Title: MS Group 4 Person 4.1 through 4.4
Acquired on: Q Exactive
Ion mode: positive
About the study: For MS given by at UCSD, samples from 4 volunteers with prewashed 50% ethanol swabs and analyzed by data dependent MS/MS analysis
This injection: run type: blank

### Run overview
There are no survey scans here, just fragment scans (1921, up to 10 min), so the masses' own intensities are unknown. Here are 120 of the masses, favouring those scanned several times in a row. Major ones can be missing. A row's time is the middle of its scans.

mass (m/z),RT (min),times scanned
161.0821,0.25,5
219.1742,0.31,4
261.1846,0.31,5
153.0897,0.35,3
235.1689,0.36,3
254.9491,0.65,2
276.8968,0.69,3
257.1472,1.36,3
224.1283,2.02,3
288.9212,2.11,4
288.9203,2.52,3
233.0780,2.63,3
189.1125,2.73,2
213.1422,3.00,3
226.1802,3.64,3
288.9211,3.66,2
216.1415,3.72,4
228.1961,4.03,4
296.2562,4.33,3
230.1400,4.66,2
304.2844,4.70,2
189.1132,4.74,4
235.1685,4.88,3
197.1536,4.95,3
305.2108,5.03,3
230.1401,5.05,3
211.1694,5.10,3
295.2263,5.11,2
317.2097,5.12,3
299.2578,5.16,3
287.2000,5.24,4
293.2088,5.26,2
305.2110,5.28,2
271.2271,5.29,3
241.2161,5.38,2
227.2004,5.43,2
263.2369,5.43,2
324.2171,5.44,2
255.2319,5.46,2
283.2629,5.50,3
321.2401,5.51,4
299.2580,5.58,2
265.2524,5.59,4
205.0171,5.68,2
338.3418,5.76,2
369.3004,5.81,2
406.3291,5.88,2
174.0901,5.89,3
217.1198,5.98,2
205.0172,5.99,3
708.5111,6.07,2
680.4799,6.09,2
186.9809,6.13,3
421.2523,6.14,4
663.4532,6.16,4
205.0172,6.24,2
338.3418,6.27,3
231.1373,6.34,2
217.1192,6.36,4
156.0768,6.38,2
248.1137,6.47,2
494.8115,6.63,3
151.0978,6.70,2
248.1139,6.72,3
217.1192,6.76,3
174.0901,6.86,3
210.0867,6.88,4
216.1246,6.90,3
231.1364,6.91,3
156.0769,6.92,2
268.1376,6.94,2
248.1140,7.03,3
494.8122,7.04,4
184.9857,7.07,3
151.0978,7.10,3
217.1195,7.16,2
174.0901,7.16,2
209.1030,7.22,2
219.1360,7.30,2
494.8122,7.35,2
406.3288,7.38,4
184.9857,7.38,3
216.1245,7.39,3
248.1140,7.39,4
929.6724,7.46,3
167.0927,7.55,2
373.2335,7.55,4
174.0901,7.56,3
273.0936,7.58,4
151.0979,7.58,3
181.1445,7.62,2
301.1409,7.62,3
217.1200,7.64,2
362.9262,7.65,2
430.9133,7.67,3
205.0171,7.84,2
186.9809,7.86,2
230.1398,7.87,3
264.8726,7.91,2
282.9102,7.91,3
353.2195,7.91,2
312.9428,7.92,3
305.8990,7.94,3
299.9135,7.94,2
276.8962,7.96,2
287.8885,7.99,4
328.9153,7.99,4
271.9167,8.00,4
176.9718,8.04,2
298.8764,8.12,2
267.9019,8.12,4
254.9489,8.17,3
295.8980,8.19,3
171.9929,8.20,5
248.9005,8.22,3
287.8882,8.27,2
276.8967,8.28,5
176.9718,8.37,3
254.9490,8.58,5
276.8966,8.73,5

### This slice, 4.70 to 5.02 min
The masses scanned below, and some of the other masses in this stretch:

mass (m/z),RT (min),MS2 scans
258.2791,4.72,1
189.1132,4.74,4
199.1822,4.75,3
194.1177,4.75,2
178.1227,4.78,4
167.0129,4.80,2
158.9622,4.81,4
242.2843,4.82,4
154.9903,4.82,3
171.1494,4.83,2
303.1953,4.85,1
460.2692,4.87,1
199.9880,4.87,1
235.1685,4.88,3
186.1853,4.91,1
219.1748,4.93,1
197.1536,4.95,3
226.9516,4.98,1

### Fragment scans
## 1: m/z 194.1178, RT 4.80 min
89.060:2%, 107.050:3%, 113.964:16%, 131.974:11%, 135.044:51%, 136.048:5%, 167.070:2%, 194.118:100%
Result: Precursor loses C3H9N to 135.044. Tentative composition C11H16NO2+.

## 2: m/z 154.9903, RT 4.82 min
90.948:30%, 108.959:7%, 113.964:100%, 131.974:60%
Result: Likely inorganic or metal-containing ion.

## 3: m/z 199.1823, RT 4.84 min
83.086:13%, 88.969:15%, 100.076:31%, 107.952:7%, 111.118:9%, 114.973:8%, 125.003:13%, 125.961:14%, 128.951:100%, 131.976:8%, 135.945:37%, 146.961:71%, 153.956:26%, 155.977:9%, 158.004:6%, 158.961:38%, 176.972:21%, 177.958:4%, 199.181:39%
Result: Small ions: 100.076 C5H10NO+, 83.086 C6H11+.

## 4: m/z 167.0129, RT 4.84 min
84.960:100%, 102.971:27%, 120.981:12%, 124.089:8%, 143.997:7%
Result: Likely inorganic or metal-containing ion.

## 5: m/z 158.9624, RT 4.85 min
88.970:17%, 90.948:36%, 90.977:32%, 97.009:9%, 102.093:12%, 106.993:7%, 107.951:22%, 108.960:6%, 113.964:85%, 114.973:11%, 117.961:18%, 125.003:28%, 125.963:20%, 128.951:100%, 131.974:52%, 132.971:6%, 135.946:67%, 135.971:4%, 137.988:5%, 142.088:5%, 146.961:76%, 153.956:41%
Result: Likely salt cluster ion.

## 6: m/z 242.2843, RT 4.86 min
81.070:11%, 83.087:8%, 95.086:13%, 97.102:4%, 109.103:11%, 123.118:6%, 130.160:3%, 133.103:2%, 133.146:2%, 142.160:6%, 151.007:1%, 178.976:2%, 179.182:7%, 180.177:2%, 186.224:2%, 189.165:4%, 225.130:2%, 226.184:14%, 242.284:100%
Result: Tentative composition C16H36N+.

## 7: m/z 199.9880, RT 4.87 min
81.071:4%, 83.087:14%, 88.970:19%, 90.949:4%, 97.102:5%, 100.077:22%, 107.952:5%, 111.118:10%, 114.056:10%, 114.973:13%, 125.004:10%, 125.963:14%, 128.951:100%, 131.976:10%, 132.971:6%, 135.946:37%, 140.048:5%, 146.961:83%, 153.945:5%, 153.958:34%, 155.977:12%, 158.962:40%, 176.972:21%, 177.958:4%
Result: Likely inorganic or metal-containing ion.

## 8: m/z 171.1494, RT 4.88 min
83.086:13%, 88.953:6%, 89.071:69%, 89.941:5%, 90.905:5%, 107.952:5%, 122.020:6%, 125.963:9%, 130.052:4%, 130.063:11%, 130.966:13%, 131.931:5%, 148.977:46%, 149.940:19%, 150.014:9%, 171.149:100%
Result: Likely formula C9H18N2O ([M+H]+, ion C9H19N2O+).

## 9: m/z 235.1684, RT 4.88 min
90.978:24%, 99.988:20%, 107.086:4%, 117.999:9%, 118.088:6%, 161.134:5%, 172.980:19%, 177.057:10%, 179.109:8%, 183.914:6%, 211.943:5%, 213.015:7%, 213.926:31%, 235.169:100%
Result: Tentative composition C15H23O2+. A better scan would help confirm this.

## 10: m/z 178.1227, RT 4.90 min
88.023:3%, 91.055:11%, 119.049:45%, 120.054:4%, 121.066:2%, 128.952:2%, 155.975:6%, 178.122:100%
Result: Precursor loses C3H9N to 119.049. Ion formula C11H16NO+; adduct and structure open. A better scan would help confirm this.

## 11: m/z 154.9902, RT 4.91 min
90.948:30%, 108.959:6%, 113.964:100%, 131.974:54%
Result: Likely inorganic or metal-containing ion.

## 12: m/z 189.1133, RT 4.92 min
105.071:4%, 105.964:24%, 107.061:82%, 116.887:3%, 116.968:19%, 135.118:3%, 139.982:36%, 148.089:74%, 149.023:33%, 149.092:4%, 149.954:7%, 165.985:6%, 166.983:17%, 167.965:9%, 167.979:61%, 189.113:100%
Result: Tentative composition C10H13N4+. This spectrum alone may not be enough to confirm it. Much of the strong signal is not assigned to this ion.

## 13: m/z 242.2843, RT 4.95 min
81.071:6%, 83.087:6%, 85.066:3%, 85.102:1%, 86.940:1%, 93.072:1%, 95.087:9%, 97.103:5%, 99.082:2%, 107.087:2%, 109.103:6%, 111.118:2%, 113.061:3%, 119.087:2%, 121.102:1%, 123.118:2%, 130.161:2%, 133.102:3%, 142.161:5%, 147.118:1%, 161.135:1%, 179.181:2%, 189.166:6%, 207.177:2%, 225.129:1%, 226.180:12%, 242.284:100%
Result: Tentative composition C16H36N+.

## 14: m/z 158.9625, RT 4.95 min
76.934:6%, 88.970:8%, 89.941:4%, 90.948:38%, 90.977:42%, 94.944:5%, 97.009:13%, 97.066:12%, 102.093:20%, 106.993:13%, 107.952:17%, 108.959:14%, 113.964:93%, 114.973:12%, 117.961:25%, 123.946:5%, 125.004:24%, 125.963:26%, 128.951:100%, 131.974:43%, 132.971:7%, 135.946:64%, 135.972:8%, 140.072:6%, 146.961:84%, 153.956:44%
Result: Likely salt cluster ion.

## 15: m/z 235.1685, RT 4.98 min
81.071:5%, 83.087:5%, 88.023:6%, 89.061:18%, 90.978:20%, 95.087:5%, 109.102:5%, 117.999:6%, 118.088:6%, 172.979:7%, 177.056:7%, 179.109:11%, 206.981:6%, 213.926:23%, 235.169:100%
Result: Tentative composition C15H23O2+. A better scan would help confirm this.

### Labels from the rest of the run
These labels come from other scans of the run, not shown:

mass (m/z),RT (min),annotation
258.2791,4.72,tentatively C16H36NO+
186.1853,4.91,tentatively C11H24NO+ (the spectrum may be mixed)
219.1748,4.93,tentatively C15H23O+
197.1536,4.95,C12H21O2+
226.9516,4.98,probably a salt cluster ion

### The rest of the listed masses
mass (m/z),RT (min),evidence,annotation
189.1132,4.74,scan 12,tentatively C10H13N4+ (the spectrum may be mixed)
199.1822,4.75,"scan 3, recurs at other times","unlabelled (perhaps background, or a peak's tail)"
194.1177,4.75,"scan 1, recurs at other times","tentatively C11H16NO2+ (perhaps background, or a peak's tail)"
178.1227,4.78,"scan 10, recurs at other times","probably C11H16NO+ (perhaps background, or a peak's tail)"
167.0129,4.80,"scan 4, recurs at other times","probably an inorganic or metal-containing ion (perhaps background, or a peak's tail)"
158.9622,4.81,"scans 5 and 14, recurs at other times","probably a salt cluster ion (perhaps background, or a peak's tail)"
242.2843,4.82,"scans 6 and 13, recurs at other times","tentatively C16H36N+ (perhaps background, or a peak's tail)"
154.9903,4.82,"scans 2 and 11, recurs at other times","probably an inorganic or metal-containing ion (perhaps background, or a peak's tail)"
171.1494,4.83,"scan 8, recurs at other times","probably C9H18N2O [M+H]+ (perhaps background, or a peak's tail)"
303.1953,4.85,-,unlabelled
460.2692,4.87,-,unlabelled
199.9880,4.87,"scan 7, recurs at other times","probably an inorganic or metal-containing ion (perhaps background, or a peak's tail)"
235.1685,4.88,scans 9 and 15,tentatively C15H23O2+